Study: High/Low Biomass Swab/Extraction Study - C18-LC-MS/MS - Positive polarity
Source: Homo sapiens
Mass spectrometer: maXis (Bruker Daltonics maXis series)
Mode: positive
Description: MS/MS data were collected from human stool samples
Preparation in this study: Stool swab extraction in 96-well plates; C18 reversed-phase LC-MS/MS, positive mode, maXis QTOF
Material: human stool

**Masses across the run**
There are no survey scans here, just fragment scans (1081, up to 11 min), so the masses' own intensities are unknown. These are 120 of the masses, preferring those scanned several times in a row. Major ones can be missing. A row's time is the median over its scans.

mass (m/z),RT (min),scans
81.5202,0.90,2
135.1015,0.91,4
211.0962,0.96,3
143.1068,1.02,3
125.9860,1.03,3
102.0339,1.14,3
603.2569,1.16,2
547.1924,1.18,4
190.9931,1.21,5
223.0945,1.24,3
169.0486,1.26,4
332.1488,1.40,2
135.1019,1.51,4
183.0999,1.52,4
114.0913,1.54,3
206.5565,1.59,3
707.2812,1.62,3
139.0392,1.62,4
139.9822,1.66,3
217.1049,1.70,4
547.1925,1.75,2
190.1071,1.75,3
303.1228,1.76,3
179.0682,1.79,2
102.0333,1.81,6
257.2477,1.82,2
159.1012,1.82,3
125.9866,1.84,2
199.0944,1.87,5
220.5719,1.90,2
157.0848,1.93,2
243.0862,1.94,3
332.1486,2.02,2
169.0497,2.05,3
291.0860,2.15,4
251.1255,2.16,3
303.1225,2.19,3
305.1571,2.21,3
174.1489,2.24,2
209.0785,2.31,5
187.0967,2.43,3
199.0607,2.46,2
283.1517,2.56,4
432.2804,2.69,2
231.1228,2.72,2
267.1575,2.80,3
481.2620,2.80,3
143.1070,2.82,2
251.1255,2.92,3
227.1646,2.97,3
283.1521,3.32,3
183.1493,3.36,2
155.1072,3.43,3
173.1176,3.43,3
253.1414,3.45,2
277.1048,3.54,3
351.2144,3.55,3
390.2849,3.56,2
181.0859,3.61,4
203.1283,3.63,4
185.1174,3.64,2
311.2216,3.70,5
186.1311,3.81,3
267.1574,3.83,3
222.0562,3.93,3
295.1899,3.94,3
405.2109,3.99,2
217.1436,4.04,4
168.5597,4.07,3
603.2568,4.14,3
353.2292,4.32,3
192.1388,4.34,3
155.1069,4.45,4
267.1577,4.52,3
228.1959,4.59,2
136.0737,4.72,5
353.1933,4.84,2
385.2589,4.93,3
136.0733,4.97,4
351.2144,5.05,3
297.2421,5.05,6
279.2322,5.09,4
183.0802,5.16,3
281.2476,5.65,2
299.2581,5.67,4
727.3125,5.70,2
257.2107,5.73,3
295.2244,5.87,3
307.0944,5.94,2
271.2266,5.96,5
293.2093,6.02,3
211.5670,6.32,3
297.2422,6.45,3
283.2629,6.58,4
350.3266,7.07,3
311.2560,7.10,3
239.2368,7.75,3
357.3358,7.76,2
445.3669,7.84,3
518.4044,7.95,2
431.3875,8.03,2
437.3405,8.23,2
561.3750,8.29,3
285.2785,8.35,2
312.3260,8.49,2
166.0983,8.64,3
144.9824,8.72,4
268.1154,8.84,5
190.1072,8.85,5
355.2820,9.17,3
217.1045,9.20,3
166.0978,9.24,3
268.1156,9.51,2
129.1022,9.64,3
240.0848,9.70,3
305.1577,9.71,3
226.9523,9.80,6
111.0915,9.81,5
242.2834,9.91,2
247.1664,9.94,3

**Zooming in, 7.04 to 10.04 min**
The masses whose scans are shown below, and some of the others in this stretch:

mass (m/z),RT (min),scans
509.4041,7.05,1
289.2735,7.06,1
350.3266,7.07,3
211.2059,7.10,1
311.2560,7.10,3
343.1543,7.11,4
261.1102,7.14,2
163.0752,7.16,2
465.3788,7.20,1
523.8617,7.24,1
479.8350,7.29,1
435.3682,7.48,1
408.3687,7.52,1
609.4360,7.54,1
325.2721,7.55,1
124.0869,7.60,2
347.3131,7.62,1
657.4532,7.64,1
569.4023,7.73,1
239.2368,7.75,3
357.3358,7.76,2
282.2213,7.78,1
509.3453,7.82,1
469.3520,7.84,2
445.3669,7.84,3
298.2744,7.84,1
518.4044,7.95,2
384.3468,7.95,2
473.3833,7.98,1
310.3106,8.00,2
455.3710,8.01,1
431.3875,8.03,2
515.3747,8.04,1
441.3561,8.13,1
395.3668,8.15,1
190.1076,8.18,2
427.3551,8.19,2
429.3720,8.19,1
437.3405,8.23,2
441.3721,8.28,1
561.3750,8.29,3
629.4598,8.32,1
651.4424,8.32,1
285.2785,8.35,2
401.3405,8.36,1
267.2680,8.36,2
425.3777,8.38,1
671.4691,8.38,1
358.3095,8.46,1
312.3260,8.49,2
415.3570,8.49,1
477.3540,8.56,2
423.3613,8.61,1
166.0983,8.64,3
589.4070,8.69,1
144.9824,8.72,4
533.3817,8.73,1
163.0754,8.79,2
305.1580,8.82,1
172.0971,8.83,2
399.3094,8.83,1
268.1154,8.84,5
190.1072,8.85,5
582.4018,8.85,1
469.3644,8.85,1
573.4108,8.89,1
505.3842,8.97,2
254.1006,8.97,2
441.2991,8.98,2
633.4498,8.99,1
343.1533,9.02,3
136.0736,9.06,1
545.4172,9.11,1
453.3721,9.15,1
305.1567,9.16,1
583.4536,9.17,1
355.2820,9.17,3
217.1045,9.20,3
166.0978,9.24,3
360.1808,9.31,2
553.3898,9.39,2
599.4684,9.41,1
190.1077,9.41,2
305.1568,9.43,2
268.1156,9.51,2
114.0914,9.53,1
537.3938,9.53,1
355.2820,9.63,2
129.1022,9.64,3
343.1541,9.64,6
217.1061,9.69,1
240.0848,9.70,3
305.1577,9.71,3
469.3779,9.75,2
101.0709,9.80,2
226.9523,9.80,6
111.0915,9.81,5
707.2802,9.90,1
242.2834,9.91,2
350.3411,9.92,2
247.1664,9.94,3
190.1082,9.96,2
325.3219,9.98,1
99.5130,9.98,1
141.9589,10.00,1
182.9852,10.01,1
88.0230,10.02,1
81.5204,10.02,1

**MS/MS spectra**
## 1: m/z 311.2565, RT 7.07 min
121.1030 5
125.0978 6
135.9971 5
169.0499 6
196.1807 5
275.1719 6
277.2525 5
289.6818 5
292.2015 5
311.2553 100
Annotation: The ion is C17H36NaO3+. Another ion of the same compound would help confirm this.

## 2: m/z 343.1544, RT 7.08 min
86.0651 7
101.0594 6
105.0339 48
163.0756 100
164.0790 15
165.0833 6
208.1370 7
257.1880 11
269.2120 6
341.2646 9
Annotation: Likely Di(propylene glycol) dibenzoate, CC(COCC(C)OC(=O)c1ccccc1)OC(=O)c1ccccc1 or a close isomer (C20H22O5, [M+H]+).
Structure candidates for C20H22O5 [M+H]+, most likely first:
  Di(propylene glycol) dibenzoate, CC(COCC(C)OC(=O)c1ccccc1)OC(=O)c1ccccc1, p=0.43
  3-(3-benzoyloxypropoxy)propyl benzoate, O=C(OCCCOCCCOC(=O)c1ccccc1)c1ccccc1, p=0.09
  2-(2-benzoyloxypropoxy)propyl benzoate, CC(COC(=O)c1ccccc1)OCC(C)OC(=O)c1ccccc1, p=0.08
  something else, p=0.40

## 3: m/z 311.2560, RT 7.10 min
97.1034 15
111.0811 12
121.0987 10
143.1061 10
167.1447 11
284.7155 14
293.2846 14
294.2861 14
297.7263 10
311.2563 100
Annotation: Tentative composition C17H36NaO3+. Another ion of the same compound would help confirm this.

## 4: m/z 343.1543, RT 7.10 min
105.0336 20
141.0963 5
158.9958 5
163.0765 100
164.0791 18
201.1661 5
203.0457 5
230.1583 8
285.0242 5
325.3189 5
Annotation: Tentatively Di(propylene glycol) dibenzoate, CC(COCC(C)OC(=O)c1ccccc1)OC(=O)c1ccccc1 (C20H22O5, [M+H]+).
Structure candidates for C20H22O5 [M+H]+, most likely first:
  Di(propylene glycol) dibenzoate, CC(COCC(C)OC(=O)c1ccccc1)OC(=O)c1ccccc1, p=0.63
  2-(2-benzoyloxypropoxy)propyl benzoate, CC(COC(=O)c1ccccc1)OCC(C)OC(=O)c1ccccc1, p=0.09
  3-(3-benzoyloxypropoxy)propyl benzoate, O=C(OCCCOCCCOC(=O)c1ccccc1)c1ccccc1, p=0.06
  something else, p=0.22

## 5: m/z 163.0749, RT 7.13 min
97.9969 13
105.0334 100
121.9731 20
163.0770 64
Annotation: Tentative composition C10H11O2+. May be an in-source fragment.

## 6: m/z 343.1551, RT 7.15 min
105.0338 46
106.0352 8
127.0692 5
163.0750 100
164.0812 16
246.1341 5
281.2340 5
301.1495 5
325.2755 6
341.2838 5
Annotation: Likely Di(propylene glycol) dibenzoate, CC(COCC(C)OC(=O)c1ccccc1)OC(=O)c1ccccc1 or a close isomer (C20H22O5, [M+H]+). Likely class: Benzene and substituted derivatives.
Structure candidates for C20H22O5 [M+H]+, most likely first:
  Di(propylene glycol) dibenzoate, CC(COCC(C)OC(=O)c1ccccc1)OC(=O)c1ccccc1, p=0.43
  3-(3-benzoyloxypropoxy)propyl benzoate, O=C(OCCCOCCCOC(=O)c1ccccc1)c1ccccc1, p=0.08
  2-(2-benzoyloxypropoxy)propyl benzoate, CC(COC(=O)c1ccccc1)OCC(C)OC(=O)c1ccccc1, p=0.08
  something else, p=0.41

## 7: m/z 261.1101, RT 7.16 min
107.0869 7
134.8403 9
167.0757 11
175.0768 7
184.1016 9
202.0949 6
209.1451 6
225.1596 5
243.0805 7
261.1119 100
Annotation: Tentative composition C13H18NaO4+. Another ion of the same compound would help confirm this.

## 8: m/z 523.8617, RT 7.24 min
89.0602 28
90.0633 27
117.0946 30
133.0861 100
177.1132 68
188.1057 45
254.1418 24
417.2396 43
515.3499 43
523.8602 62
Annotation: Low-mass fragments fit 89.0602 C4H9O2+. Often a marker: 89.0602 (polyethylene glycol unit); isomers are possible.

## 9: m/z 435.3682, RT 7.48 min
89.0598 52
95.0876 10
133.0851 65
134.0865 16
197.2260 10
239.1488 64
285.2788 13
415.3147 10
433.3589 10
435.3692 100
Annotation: Assigned ions: 285.2788 C18H37O2+, 239.1488 C10H23O6+, 197.2260 C14H29+. C24H51O6+; most likely C24H50O6 as [M+H]+. No structure assigned.
Structure candidates for C24H50O6 [M+H]+, most likely first:
  CCCCCCCCCCCCCCOCCOCCOCCOCCOCCO, p=0.32
  CCCCCCCOCCOCCOCCOCCOCCOCCCCCCC, p=0.17
  CCCCCCCCOCCOCCOCCOCCOCCOCCCCCC, p=0.09
  CCCCCCCCCCOCCOCCOCCOCCOCCOCCCC, p=0.05
  something else, p=0.37

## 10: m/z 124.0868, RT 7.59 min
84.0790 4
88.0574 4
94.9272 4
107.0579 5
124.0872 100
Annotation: The ion is C6H10N3+. A better scan would help confirm this.

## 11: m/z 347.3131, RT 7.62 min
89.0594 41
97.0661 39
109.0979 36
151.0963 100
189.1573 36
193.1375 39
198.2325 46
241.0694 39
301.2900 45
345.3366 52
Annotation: Tentative composition C20H43O4+. A better scan would help confirm this. Much of the strong signal is not assigned to this ion.

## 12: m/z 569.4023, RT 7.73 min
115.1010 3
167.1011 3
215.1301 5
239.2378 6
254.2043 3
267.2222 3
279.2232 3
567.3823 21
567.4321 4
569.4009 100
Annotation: Unknown.

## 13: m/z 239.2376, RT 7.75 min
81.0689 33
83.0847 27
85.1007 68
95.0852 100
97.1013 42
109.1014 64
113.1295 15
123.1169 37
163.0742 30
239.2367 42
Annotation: Fragments: 109.1014 C8H13+, 95.0852 C7H11+, 85.1007 C6H13+. The ion is C16H31O+. Likely class: Fatty Acyls.

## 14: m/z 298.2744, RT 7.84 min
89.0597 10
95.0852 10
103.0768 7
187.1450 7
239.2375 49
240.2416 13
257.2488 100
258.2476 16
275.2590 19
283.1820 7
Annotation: Peaks explained: 257.2488 C16H33O2+, 239.2375 C16H31O+, 103.0768 C5H11O2+, 95.0852 C7H11+. The ion is C18H36NO2+.

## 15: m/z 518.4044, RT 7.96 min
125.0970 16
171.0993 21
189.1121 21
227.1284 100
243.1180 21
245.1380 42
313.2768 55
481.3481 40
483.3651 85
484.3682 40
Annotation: Assigned ions: 483.3651 C28H51O6+, 313.2768 C19H37O3+, 245.1380 C12H21O5+, 227.1284 C12H19O4+. The ion is C28H56NO7+.

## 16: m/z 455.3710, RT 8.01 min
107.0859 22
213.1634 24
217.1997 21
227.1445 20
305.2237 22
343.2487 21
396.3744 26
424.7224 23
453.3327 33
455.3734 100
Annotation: Tentative composition C27H51O5+. Another ion of the same compound would help confirm this. Much of the strong signal is not assigned to this ion.

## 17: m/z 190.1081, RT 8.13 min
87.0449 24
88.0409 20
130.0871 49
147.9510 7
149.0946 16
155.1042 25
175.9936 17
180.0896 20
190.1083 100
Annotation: The ion is C8H16NO4+.

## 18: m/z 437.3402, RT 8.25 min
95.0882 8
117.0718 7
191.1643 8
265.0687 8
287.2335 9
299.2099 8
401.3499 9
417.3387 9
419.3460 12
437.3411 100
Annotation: Tentative composition C30H45O2+. A better scan would help confirm this.

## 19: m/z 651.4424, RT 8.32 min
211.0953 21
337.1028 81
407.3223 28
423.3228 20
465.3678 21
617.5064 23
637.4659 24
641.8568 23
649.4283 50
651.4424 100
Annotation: Unknown.

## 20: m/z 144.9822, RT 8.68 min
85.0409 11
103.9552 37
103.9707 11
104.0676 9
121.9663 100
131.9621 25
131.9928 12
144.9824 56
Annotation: Reads as inorganic or metal-containing ion.

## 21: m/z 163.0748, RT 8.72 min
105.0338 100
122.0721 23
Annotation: C10H11O2+; most likely C10H10O2 as [M+H]+. No structure assigned. A better scan would help confirm this.
Structure candidates for C10H10O2 [M+H]+, most likely first:
  Benzoylacetone, CC(=O)CC(=O)c1ccccc1, p=0.18
  Allyl benzoate, C=CCOC(=O)c1ccccc1, p=0.09
  [6-(2-methoxyethenyl)cyclohexa-2,4-dien-1-ylidene]methanone, COC=CC1C=CC=CC1=C=O, p=0.07
  something else, p=0.66

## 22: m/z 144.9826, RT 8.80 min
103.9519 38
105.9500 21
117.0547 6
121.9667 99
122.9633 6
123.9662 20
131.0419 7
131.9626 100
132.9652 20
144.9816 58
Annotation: Reads as inorganic or metal-containing ion.

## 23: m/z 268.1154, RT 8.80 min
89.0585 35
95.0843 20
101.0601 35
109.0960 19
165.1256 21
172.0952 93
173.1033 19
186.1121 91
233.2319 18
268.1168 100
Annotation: Low-mass fragments fit 89.0585 C4H9O2+. Often a marker: 89.0585 (polyethylene glycol unit); isomers are possible.

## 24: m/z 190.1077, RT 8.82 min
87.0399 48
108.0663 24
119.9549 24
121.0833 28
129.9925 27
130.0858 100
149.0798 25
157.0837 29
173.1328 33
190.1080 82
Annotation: Mass differences fit C2H4O2 to 130.0858. Assigned product ions: 149.0798 C6H13O4+, 130.0858 C6H12NO2+, 108.0663 C3H10NO3+. Tentative composition C8H16NO4+.

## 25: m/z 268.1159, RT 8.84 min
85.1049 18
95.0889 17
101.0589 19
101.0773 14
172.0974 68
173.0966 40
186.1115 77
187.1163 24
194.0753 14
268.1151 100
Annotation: Tentative composition C11H19NNaO5+. A better scan would help confirm this.

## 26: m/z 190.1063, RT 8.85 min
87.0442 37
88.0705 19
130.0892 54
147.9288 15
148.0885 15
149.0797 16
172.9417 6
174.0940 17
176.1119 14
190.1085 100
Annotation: Tentative composition C8H16NO4+. A better scan would help confirm this.

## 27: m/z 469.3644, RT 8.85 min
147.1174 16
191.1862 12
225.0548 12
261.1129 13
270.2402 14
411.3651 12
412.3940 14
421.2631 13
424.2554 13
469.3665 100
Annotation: Tentative composition C29H50NaO3+. Another ion of the same compound would help confirm this.

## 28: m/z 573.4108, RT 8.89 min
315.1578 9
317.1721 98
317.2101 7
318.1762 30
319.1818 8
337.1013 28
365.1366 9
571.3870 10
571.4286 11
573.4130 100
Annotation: C33H58NaO6+; most likely C33H58O6 as [M+Na]+. No structure assigned. A better scan would help confirm this.

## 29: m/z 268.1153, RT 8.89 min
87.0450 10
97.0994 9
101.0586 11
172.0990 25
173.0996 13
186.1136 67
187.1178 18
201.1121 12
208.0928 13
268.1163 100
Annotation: Mass differences fit C2H4O2 to 208.0928. Tentative composition C11H19NNaO5+. A better scan would help confirm this.

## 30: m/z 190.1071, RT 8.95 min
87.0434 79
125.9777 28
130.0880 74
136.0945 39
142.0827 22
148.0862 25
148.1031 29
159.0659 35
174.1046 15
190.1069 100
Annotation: Mass differences fit CH5N to 159.0659. Tentative composition C8H16NO4+. A better scan would help confirm this.

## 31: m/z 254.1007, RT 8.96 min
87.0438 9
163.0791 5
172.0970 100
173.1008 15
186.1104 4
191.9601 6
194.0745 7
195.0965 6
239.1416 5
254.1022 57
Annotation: Tentatively 2-[acetyl(2-acetyloxyethyl)amino]ethyl acetate, CC(=O)OCCN(CCOC(C)=O)C(C)=O (C10H17NO5, [M+Na]+). A better scan would help confirm this.
Structure candidates for C10H17NO5 [M+Na]+, most likely first:
  2-[acetyl(2-acetyloxyethyl)amino]ethyl acetate, CC(=O)OCCN(CCOC(C)=O)C(C)=O, p=0.54
  something else, p=0.46

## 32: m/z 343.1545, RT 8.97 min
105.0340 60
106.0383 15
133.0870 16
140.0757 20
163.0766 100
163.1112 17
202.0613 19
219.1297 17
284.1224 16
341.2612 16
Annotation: Assigned product ions: 163.1112 C11H15O+, 163.0766 C10H11O2+, 105.0340 C7H5O+. [M+H]+ of C20H22O5; a weak lead is Di(propylene glycol) dibenzoate, CC(COCC(C)OC(=O)c1ccccc1)OC(=O)c1ccccc1 or something close to it.
Structure candidates for C20H22O5 [M+H]+, most likely first:
  Di(propylene glycol) dibenzoate, CC(COCC(C)OC(=O)c1ccccc1)OC(=O)c1ccccc1, p=0.43
  2-(2-benzoyloxypropoxy)propyl benzoate, CC(COC(=O)c1ccccc1)OCC(C)OC(=O)c1ccccc1, p=0.19
  3-(3-benzoyloxypropoxy)propyl benzoate, O=C(OCCCOCCCOC(=O)c1ccccc1)c1ccccc1, p=0.10
  something else, p=0.28

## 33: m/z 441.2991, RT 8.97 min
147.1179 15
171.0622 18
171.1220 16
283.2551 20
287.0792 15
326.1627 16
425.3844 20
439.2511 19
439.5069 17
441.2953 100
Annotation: Tentative composition C26H42NaO4+. Another ion of the same compound would help confirm this. Much of the strong signal is not assigned to this ion.

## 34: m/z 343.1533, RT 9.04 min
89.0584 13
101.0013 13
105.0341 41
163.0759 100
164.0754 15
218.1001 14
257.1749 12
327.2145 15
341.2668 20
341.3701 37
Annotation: Tentatively Di(propylene glycol) dibenzoate, CC(COCC(C)OC(=O)c1ccccc1)OC(=O)c1ccccc1 (C20H22O5, [M+H]+).

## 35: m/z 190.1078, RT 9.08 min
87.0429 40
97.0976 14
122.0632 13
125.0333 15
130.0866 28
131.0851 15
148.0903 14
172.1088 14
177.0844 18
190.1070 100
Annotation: Mass differences fit C2H4O2 to 130.0866. Tentative composition C8H16NO4+.

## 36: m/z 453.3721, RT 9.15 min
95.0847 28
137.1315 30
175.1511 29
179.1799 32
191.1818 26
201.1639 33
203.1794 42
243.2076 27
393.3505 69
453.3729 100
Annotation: Mass differences fit C2H4O2 to 393.3505. The ion is C31H49O2+.

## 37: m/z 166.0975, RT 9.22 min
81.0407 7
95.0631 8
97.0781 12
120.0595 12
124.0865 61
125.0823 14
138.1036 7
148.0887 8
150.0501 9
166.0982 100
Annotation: Mass differences fit C2H2O to 124.0865. Fragments: 138.1036 C7H12N3+, 124.0865 C6H10N3+. Tentative composition C8H12N3O+.
Structure candidates for C8H11N3O [M+H]+, most likely first:
  1-[5-(dimethylamino)pyrazin-2-yl]ethanone, CC(=O)c1cnc(N(C)C)cn1, p=0.11
  something else, p=0.89

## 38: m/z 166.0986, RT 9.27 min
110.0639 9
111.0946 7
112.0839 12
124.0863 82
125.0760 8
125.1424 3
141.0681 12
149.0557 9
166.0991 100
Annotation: C8H12N3O+; most likely C8H11N3O as [M+H]+. No structure assigned. A better scan would help confirm this.

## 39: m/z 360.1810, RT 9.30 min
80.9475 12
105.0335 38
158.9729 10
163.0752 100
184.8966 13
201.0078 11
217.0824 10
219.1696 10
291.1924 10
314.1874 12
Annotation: Assigned ions: 163.0752 C10H11O2+, 105.0335 C7H5O+. Tentative composition C20H26NO5+.
Structure candidates for C20H22O5 [M+NH4]+, most likely first:
  Di(propylene glycol) dibenzoate, CC(COCC(C)OC(=O)c1ccccc1)OC(=O)c1ccccc1, p=0.21
  2-(2-benzoyloxypropoxy)propyl benzoate, CC(COC(=O)c1ccccc1)OCC(C)OC(=O)c1ccccc1, p=0.03
  something else, p=0.76

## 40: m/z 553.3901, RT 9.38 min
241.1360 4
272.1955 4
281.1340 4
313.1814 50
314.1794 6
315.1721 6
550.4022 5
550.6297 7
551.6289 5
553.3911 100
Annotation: Tentative composition C30H58NaO5S+. Another ion of the same compound would help confirm this.

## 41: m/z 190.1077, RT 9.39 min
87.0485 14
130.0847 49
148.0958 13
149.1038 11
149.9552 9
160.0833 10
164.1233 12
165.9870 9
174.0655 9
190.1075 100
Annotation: Mass differences fit C2H2O to 148.0958. Tentative composition C8H16NO4+.

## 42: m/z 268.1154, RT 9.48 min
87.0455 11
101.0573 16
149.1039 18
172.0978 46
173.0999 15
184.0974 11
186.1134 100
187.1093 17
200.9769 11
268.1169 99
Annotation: C11H19NNaO5+; most likely C11H19NO5 as [M+Na]+. No structure assigned. A better scan would help confirm this.
Structure candidates for C11H19NO5 [M+Na]+, most likely first:
  CCC(=O)OCCN(CCOC(C)=O)C(C)=O (in silico), p=0.09
  2-[formyl(2-propanoyloxyethyl)amino]ethyl propanoate, CCC(=O)OCCN(C=O)CCOC(=O)CC, p=0.08
  something else, p=0.83

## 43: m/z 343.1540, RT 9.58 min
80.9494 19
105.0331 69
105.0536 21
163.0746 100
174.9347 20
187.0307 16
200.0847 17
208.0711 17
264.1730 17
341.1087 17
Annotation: [M+H]+ of C20H22O5; a weak lead is Di(propylene glycol) dibenzoate, CC(COCC(C)OC(=O)c1ccccc1)OC(=O)c1ccccc1 or something close to it.

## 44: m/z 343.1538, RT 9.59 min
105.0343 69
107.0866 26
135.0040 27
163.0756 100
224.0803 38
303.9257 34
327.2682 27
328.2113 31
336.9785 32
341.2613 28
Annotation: Tentative composition C20H23O5+. Much of the strong signal is not assigned to this ion.

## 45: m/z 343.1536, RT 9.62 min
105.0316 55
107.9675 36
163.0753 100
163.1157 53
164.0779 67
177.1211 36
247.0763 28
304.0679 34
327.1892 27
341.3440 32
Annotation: Tentatively Di(propylene glycol) dibenzoate, CC(COCC(C)OC(=O)c1ccccc1)OC(=O)c1ccccc1 (C20H22O5, [M+H]+). Much of the strong signal is not assigned to this ion.

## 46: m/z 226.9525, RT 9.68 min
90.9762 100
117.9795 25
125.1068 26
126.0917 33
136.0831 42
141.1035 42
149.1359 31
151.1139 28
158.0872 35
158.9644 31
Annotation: Reads as salt cluster ion. A better scan would help confirm this.

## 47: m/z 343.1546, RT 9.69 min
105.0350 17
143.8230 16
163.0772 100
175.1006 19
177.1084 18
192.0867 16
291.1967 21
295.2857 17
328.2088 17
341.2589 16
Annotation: Tentative composition C20H23O5+. Much of the strong signal is not assigned to this ion.

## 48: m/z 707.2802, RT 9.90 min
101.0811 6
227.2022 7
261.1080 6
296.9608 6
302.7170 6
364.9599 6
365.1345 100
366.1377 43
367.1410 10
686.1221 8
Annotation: Tentative composition C40H44NaO10+. Another ion of the same compound would help confirm this.

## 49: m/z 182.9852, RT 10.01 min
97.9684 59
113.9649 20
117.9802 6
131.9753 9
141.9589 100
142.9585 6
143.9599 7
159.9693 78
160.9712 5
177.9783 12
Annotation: Reads as inorganic or metal-containing ion.

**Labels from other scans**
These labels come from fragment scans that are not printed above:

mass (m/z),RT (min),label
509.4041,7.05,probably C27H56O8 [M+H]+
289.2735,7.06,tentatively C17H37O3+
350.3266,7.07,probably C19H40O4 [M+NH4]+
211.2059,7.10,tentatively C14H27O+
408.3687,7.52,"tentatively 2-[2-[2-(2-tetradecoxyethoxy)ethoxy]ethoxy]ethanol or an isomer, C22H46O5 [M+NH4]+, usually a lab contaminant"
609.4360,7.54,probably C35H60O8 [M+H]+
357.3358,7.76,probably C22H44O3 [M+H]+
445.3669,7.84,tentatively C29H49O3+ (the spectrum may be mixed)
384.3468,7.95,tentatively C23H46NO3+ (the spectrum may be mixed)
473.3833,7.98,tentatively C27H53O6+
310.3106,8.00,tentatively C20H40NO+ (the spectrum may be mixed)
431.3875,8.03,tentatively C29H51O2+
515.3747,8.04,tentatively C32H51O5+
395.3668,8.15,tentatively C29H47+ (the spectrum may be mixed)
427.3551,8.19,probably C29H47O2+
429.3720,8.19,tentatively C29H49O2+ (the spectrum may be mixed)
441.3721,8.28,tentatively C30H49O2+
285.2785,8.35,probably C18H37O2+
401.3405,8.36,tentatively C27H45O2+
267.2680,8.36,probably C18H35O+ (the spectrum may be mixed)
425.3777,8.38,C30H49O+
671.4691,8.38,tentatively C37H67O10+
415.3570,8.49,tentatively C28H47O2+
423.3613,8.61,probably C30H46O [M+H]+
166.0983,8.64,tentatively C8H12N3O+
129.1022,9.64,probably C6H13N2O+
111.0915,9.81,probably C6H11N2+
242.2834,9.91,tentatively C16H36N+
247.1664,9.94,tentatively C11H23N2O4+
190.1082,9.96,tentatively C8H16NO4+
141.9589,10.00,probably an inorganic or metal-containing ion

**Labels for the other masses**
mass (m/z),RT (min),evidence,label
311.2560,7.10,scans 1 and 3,probably C17H36NaO3+
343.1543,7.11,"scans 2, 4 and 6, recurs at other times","likely Di(propylene glycol) dibenzoate or an isomer, C20H22O5 [M+H]+, usually a lab contaminant (perhaps background, or a peak's tail)"
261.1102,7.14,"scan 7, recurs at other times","tentatively C13H18NaO4+ (perhaps background, or a peak's tail)"
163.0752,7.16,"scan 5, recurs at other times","tentatively C10H11O2+ (perhaps background, or a peak's tail)"
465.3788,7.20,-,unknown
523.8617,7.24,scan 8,unknown
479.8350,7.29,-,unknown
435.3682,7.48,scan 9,probably C24H50O6 [M+H]+
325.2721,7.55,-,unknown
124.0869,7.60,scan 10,probably C6H10N3+
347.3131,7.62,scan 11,tentatively C20H43O4+ (the spectrum may be mixed)
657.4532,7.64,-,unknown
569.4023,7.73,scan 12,unknown
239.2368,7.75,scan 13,C16H31O+
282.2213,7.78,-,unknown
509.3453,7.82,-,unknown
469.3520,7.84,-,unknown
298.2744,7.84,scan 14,C18H36NO2+
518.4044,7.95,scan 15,C28H56NO7+
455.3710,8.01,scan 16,tentatively C27H51O5+ (the spectrum may be mixed)
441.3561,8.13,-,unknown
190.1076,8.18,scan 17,C8H16NO4+
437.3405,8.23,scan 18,tentatively C30H45O2+
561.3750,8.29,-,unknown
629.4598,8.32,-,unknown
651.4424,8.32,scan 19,unknown
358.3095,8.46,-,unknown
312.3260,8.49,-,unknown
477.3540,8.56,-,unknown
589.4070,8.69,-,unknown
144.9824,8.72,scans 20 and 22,probably an inorganic or metal-containing ion
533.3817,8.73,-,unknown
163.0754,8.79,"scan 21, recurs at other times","probably C10H10O2 [M+H]+ (perhaps background, or a peak's tail)"
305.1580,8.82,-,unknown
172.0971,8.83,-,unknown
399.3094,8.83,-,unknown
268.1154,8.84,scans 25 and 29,tentatively C11H19NNaO5+
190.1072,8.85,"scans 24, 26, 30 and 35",tentatively C8H16NO4+
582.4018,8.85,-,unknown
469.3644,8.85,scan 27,tentatively C29H50NaO3+
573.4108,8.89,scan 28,probably C33H58O6 [M+Na]+
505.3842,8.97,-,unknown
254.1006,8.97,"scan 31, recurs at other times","tentatively 2-[acetyl(2-acetyloxyethyl)amino]ethyl acetate, C10H17NO5 [M+Na]+, usually a lab contaminant (perhaps background, or a peak's tail)"
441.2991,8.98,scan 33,tentatively C26H42NaO4+ (the spectrum may be mixed)
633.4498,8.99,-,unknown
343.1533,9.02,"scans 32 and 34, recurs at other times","tentatively Di(propylene glycol) dibenzoate or an isomer, C20H22O5 [M+H]+, usually a lab contaminant (perhaps background, or a peak's tail)"
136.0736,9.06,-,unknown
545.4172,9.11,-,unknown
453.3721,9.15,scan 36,probably C31H49O2+
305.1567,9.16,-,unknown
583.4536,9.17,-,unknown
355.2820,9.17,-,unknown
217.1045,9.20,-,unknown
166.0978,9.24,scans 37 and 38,probably C8H11N3O [M+H]+
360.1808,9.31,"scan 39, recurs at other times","tentatively C20H26NO5+ (perhaps background, or a peak's tail)"
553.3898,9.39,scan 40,tentatively C30H58NaO5S+
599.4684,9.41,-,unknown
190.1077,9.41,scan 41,tentatively C8H16NO4+
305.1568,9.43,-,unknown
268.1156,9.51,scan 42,probably C11H19NO5 [M+Na]+
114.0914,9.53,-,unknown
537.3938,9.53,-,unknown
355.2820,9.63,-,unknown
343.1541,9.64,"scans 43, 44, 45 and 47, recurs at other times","tentatively Di(propylene glycol) dibenzoate or an isomer, C20H22O5 [M+H]+, usually a lab contaminant (perhaps background, or a peak's tail)"
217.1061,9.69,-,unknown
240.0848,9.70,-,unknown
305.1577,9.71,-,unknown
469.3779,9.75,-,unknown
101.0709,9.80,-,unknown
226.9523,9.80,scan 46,probably a salt cluster ion
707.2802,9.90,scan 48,tentatively C40H44NaO10+
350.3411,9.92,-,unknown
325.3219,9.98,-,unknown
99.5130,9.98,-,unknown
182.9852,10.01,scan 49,probably an inorganic or metal-containing ion
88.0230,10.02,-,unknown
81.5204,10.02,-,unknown